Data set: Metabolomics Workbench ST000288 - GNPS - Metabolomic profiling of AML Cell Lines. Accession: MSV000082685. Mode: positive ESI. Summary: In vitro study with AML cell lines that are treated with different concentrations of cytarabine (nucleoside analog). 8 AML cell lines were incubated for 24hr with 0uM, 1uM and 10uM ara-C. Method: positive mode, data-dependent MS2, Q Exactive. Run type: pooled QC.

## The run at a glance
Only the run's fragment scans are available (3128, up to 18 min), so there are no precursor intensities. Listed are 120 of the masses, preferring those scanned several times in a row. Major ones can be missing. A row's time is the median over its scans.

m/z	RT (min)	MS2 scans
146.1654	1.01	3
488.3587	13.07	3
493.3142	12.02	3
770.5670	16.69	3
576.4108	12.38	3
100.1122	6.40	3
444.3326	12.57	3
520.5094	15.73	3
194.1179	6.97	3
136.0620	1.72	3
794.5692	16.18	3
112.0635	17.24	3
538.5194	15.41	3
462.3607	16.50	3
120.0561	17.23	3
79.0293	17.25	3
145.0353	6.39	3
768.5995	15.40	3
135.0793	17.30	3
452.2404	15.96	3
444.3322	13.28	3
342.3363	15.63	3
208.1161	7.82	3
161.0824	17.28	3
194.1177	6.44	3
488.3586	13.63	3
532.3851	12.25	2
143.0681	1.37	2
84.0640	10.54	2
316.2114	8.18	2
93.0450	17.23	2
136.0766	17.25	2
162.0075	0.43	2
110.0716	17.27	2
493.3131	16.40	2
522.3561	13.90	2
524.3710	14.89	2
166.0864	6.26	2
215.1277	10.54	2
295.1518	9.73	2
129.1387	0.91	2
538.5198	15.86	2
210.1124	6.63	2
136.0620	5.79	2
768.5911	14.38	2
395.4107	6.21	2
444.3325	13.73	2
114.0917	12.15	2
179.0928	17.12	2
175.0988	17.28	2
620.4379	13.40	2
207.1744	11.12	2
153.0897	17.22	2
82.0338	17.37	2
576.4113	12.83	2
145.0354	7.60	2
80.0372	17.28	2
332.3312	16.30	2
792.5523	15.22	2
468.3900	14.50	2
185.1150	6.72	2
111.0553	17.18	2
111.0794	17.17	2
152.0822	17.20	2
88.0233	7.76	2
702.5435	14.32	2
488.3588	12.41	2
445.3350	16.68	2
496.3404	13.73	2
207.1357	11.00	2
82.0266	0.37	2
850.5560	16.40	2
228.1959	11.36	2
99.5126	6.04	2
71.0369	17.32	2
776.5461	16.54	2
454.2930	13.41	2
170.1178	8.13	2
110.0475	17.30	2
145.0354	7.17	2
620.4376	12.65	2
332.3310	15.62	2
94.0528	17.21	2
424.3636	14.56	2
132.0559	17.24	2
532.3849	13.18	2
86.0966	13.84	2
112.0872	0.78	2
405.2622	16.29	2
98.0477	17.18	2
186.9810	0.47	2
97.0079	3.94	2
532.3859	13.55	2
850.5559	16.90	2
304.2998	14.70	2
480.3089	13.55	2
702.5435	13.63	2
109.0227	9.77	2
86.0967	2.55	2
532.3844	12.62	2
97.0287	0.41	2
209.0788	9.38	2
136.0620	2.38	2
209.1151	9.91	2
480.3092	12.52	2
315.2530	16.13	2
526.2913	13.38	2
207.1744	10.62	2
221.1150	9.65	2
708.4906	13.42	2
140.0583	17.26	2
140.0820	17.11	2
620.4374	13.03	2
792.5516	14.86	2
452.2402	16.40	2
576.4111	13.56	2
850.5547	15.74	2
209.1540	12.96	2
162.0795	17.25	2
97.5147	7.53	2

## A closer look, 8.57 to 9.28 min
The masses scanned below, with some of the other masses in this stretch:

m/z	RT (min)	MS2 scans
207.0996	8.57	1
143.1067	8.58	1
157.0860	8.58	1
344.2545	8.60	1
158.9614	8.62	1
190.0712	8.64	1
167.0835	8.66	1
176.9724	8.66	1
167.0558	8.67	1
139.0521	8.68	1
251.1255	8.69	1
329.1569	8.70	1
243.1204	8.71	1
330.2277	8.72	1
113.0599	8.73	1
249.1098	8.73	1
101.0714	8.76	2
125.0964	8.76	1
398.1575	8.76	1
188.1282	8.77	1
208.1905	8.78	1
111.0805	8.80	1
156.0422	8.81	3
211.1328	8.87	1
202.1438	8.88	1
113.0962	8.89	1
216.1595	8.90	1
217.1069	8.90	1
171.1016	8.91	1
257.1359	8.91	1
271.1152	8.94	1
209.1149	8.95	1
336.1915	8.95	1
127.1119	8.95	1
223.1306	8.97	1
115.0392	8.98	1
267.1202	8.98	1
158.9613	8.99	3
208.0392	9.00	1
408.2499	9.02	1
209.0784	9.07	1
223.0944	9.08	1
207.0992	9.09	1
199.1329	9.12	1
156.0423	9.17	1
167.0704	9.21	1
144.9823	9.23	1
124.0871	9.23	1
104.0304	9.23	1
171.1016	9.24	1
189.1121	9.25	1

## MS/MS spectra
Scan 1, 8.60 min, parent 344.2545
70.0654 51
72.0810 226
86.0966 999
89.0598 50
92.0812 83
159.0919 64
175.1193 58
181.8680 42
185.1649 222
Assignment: C17H34N3O4+; most likely C17H33N3O4 as [M+H]+. No structure assigned. Estimated probability 0.94.
Assigned peaks: 70.0654 C4H8N+; 72.0810 C4H10N+; 86.0966 C5H12N+; 159.0919 C10H11N2+; 185.1649 C10H21N2O+
Possible structures for C17H33N3O4 [M+H]+ (probability): Val-Ile-Ile, CCC(C)C(NC(=O)C(NC(=O)C(N)C(C)C)C(C)CC)C(=O)O (6%); Val-Ile-Leu, CCC(C)C(NC(=O)C(N)C(C)C)C(=O)NC(CC(C)C)C(=O)O (4%); Val-Leu-Ile, CCC(C)C(NC(=O)C(CC(C)C)NC(=O)C(N)C(C)C)C(=O)O (3%); none of these (87%)

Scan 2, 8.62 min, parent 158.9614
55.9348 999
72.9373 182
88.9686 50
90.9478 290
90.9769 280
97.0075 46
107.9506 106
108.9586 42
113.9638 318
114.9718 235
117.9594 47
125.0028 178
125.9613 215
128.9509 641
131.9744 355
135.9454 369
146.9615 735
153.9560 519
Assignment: Likely salt cluster ion. Estimated probability 0.80.

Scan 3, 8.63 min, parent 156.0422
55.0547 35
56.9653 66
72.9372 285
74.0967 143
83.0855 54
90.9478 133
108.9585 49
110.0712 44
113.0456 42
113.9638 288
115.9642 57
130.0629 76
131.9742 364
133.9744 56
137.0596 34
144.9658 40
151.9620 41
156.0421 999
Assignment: No confident match or formula.

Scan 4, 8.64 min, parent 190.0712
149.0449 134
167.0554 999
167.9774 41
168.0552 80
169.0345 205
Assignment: Likely siloxane background ion. Estimated probability 0.95.

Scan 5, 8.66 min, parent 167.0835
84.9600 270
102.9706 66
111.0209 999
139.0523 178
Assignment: C6H16O3P+; most likely C6H15O3P as [M+H]+. No structure assigned. Estimated probability 0.95.
Assigned peaks: 111.0209 C2H8O3P+ (loss of C4H8); 139.0523 C4H12O3P+ (loss of C2H4)
Possible structures for C6H15O3P [M+H]+ (probability): 1-[ethoxy(ethyl)phosphoryl]oxyethane, CCOP(=O)(CC)OCC (43%); Triethylphosphite, CCOP(OCC)OCC (10%); 2-diethoxyphosphanylethanol, CCOP(CCO)OCC (3%); none of these (44%)

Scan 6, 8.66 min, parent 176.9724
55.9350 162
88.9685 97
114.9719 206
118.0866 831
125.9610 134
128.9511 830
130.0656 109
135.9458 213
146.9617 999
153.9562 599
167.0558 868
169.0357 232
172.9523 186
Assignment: Likely inorganic or metal-containing ion. Estimated probability 0.80.

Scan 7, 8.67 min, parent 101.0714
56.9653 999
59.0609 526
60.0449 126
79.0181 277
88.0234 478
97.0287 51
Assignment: Tentative composition C4H9N2O+. This spectrum alone may not be enough to confirm it. Much of the strong signal is not assigned to this ion.

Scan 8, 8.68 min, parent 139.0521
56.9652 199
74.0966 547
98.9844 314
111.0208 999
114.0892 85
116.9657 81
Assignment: Tentative composition C4H12O3P+. Possibly formed in the source. Much of the strong signal is not assigned to this ion.

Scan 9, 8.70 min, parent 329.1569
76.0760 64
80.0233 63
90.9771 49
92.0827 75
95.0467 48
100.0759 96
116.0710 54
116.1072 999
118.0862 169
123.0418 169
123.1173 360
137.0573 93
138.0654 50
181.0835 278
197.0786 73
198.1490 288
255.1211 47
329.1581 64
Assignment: No confident match or formula.

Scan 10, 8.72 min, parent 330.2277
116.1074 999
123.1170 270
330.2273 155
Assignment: C17H32NO5+; most likely C17H31NO5 as [M+H]+. No structure assigned. Estimated probability 0.94.
Assigned peaks: 116.1074 C6H14NO+; 123.1170 C9H15+; 330.2273 C17H32NO5+ (precursor)
Possible structures for C17H31NO5 [M+H]+ (probability): COCCN1C(C)(C)CC(OC(=O)CCCC(=O)O)CC1(C)C (in silico) (9%); COCCN1C(C)(C)CC(OC(=O)CCC(=O)OC)CC1(C)C (in silico) (6%); none of these (85%)

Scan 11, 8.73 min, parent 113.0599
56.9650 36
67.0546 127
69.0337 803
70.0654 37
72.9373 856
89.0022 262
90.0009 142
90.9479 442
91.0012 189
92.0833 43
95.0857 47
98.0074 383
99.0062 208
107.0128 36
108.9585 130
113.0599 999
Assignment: The ion is C6H9O2+. Much of the strong signal is not assigned to this ion.

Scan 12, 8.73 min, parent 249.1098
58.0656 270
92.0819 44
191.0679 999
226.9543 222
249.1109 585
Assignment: Tentative composition C12H18NaO4+. Estimated probability 0.82.
Assigned peaks: 191.0679 C9H12NaO3+ (loss of C3H6O); 249.1109 C12H18NaO4+ (precursor)

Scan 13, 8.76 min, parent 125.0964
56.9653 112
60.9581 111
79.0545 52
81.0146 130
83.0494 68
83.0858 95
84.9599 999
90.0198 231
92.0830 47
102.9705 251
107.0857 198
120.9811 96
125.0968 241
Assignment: C8H13O+; most likely C8H12O as [M+H]+. No structure assigned. Much of the strong signal is not assigned to this ion.

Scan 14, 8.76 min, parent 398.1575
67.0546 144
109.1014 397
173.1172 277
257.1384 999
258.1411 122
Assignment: Neutral losses: C2H8NO4P to 257.1384.

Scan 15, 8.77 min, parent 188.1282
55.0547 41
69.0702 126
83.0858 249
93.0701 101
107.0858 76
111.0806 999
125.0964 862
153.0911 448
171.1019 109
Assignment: The ion is C9H18NO3+. Estimated probability 1.00.
Assigned peaks: 55.0547 C4H7+; 69.0702 C5H9+; 83.0858 C6H11+; 93.0701 C7H9+; 107.0858 C8H11+; 111.0806 C7H11O+ (loss of C2H7NO2); 125.0964 C8H13O+ (loss of CH5NO2); 153.0911 C9H13O2+ (loss of H2O + NH3); 171.1019 C9H15O3+ (loss of NH3)

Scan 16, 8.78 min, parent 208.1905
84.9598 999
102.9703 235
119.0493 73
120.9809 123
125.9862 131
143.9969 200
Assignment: Tentative composition C10H26NO3+. This spectrum alone may not be enough to confirm it. Much of the strong signal is not assigned to this ion.

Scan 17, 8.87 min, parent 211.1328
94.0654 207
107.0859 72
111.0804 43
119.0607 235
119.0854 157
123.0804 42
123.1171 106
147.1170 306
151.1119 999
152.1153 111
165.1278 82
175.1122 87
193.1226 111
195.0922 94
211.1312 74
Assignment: C12H19O3+; most likely C12H18O3 as [M+H]+. No structure assigned. Estimated probability 0.93.
Assigned peaks: 107.0859 C8H11+; 111.0804 C7H11O+; 119.0854 C9H11+ (loss of C3H8O3); 123.0804 C8H11O+ (loss of C4H8O2); 123.1171 C9H15+ (loss of C3H4O3); 147.1170 C11H15+ (loss of CH2O2 + H2O); 151.1119 C10H15O+ (loss of C2H4O2); 165.1278 C11H17O+ (loss of CH2O2); 175.1122 C12H15O+ (loss of 2 H2O); 193.1226 C12H17O2+ (loss of H2O); 211.1312 C12H19O3+ (precursor)
Possible structures for C12H18O3 [M+H]+ (probability): Jasmonic acid, CCC=CCC1C(=O)CCC1CC(=O)O (23%); 9-ethyl-6,12-dioxatricyclo[7.2.1.01,7]dodecan-5-one, CCC12CCC3(CCCC(=O)OC3C1)O2 (9%); 4a,7,7-trimethyl-4,6,8,8a-tetrahydro-3H-chromene-2,5-dione, CC1(C)CC(=O)C2(C)CCC(=O)OC2C1 (4%); 2,5'-dimethyl-5'-vinylhexahydro-2,2'-bifuran-5(2h)-one, C=CC1(C)CCC(C2(C)CCC(=O)O2)O1 (3%); none of these (61%)

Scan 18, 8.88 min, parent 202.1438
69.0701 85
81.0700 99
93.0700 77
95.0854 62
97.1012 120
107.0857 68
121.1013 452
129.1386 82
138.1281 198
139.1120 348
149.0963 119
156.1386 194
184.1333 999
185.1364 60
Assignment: The ion is C10H20NO3+. Estimated probability 1.00.
Assigned peaks: 69.0701 C5H9+; 81.0700 C6H9+; 93.0700 C7H9+; 95.0854 C7H11+; 97.1012 C7H13+; 107.0857 C8H11+; 121.1013 C9H13+; 138.1281 C9H16N+ (loss of CH2O2 + H2O); 139.1120 C9H15O+ (loss of CH5NO2); 149.0963 C10H13O+ (loss of 2 H2O + NH3); 156.1386 C9H18NO+ (loss of CH2O2); 184.1333 C10H18NO2+ (loss of H2O)

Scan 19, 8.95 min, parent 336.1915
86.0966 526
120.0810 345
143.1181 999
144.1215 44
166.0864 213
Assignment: C17H26N3O4+; most likely C17H25N3O4 as [M+H]+. No structure assigned. Estimated probability 0.99.
Assigned peaks: 86.0966 C5H12N+; 120.0810 C8H10N+; 143.1181 C7H15N2O+; 166.0864 C9H12NO2+
Possible structures for C17H25N3O4 [M+H]+ (probability): Gly-Leu-Phe, CC(C)CC(NC(=O)CN)C(=O)NC(Cc1ccccc1)C(=O)O (20%); Leu-Gly-Phe, CC(C)CC(N)C(=O)NCC(=O)NC(Cc1ccccc1)C(=O)O (5%); Val-Ala-Phe, CC(NC(=O)C(N)C(C)C)C(=O)NC(Cc1ccccc1)C(=O)O (4%); none of these (71%)

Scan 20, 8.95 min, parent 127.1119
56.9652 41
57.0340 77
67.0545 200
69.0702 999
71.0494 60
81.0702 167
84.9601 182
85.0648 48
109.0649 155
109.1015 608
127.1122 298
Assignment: C8H15O+; most likely C8H14O as [M+H]+. No structure assigned. Estimated probability 0.88.
Assigned peaks: 57.0340 C3H5O+ (loss of C5H10); 67.0545 C5H7+ (loss of C3H8O); 69.0702 C5H9+ (loss of C3H6O); 71.0494 C4H7O+ (loss of C4H8); 81.0702 C6H9+ (loss of C2H6O); 85.0648 C5H9O+ (loss of C3H6); 109.1015 C8H13+ (loss of H2O); 127.1122 C8H15O+ (precursor)

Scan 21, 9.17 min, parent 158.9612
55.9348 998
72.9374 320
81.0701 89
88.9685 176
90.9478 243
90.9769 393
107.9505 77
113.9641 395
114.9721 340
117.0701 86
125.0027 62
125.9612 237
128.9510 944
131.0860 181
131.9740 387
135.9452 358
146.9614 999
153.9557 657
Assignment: Likely inorganic or metal-containing ion. Estimated probability 0.80.

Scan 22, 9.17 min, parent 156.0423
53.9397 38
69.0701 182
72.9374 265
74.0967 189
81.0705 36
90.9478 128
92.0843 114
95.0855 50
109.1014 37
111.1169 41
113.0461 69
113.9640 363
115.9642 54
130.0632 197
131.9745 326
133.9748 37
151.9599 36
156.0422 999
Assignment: Not annotated.

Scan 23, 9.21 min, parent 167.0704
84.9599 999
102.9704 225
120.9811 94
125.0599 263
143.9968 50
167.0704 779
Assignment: C9H11O3+; most likely C9H10O3 as [M+H]+. No structure assigned. Much of the strong signal is not assigned to this ion.

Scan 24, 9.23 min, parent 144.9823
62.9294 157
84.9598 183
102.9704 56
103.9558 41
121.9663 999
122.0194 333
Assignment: Likely inorganic or metal-containing ion. Estimated probability 0.80.

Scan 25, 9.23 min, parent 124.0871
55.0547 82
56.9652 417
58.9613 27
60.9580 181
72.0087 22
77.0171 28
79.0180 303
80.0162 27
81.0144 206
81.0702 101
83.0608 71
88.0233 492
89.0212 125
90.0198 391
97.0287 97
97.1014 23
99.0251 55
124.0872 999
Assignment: Tentative composition C6H10N3+. This spectrum alone may not be enough to confirm it. Much of the strong signal is not assigned to this ion.

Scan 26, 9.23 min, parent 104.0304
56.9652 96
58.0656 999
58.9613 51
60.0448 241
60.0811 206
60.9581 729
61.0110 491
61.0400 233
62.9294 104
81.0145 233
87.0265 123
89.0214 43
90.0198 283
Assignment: Unknown.

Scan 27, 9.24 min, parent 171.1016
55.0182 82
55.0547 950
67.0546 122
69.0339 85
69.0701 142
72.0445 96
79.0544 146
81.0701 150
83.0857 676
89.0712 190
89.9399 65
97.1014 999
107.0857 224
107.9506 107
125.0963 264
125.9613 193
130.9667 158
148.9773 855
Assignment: The ion is C9H15O3+. Estimated probability 1.00. Class: Lactones.
Assigned peaks: 55.0182 C3H3O+; 55.0547 C4H7+; 67.0546 C5H7+; 69.0339 C4H5O+; 69.0701 C5H9+; 79.0544 C6H7+ (loss of C3H8O3); 81.0701 C6H9+ (loss of C3H6O3); 83.0857 C6H11+ (loss of C3H4O3); 97.1014 C7H13+ (loss of C2H2O3); 107.0857 C8H11+ (loss of CH2O2 + H2O); 125.0963 C8H13O+ (loss of CH2O2)

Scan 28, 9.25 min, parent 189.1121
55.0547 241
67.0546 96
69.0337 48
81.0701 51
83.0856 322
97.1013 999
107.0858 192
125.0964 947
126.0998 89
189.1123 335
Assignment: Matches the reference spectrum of Azelaic acid. Formula C9H16O4, ion [M+H]+, structure O=C(O)CCCCCCCC(=O)O.
Assigned peaks: 55.0547 C4H7+; 67.0546 C5H7+; 69.0337 C4H5O+; 81.0701 C6H9+; 83.0856 C6H11+; 97.1013 C7H13+ (loss of C2H4O4); 107.0858 C8H11+; 125.0964 C8H13O+ (loss of CH2O2 + H2O); 189.1123 C9H17O4+ (precursor)

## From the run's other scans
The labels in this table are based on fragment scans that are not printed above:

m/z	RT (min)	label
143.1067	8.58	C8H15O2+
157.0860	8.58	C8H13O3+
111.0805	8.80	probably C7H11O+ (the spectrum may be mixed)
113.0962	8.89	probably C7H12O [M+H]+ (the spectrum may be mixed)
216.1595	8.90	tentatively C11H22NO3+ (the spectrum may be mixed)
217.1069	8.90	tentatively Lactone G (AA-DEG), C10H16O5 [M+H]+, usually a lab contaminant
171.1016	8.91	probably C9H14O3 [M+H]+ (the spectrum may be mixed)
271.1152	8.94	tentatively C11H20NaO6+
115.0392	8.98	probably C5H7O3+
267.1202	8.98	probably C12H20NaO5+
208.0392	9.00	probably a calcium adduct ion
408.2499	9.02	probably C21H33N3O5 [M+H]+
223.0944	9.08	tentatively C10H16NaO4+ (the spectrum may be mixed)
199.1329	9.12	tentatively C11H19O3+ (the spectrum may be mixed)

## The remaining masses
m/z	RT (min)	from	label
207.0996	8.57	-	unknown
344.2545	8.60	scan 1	probably C17H33N3O4 [M+H]+
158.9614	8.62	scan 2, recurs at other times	probably a salt cluster ion (perhaps background, or a peak's tail)
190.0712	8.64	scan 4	probably a siloxane background ion
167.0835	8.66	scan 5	probably C6H15O3P [M+H]+
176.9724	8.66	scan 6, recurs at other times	probably an inorganic or metal-containing ion (perhaps background, or a peak's tail)
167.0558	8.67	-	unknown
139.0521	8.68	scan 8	tentatively C4H12O3P+ (the spectrum may be mixed)
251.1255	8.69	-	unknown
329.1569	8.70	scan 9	unknown
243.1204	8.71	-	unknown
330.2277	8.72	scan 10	probably C17H31NO5 [M+H]+
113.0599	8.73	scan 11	probably C6H9O2+ (the spectrum may be mixed)
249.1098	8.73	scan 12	tentatively C12H18NaO4+
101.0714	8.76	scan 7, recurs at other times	tentatively C4H9N2O+ (the spectrum may be mixed) (perhaps background, or a peak's tail)
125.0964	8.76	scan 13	probably C8H12O [M+H]+ (the spectrum may be mixed)
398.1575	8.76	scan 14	unknown
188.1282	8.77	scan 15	C9H18NO3+
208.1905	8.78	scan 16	tentatively C10H26NO3+ (the spectrum may be mixed)
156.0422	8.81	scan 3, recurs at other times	unknown (perhaps background, or a peak's tail)
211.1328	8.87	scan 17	probably C12H18O3 [M+H]+
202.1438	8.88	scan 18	C10H20NO3+
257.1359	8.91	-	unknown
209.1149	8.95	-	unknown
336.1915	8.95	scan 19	probably C17H25N3O4 [M+H]+
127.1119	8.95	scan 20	probably C8H14O [M+H]+
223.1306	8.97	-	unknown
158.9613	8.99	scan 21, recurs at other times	probably an inorganic or metal-containing ion (perhaps background, or a peak's tail)
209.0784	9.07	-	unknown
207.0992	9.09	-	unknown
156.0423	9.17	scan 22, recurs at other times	unknown (perhaps background, or a peak's tail)
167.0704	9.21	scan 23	probably C9H10O3 [M+H]+ (the spectrum may be mixed)
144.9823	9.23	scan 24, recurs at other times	probably an inorganic or metal-containing ion (perhaps background, or a peak's tail)
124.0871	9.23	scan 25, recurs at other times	tentatively C6H10N3+ (the spectrum may be mixed) (perhaps background, or a peak's tail)
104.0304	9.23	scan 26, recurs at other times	unknown (perhaps background, or a peak's tail)
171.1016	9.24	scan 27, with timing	probably [M+H-H2O]+ of the molecule that gives 189.1121 (putatively Azelaic acid)
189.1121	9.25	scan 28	putatively Azelaic acid, C9H16O4 [M+H]+

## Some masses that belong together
- At 9.25 min, 2 masses probably come from one molecule, putatively Azelaic acid (C9H16O4): 189.1121 [M+H]+ and 171.1016 [M+H-H2O]+.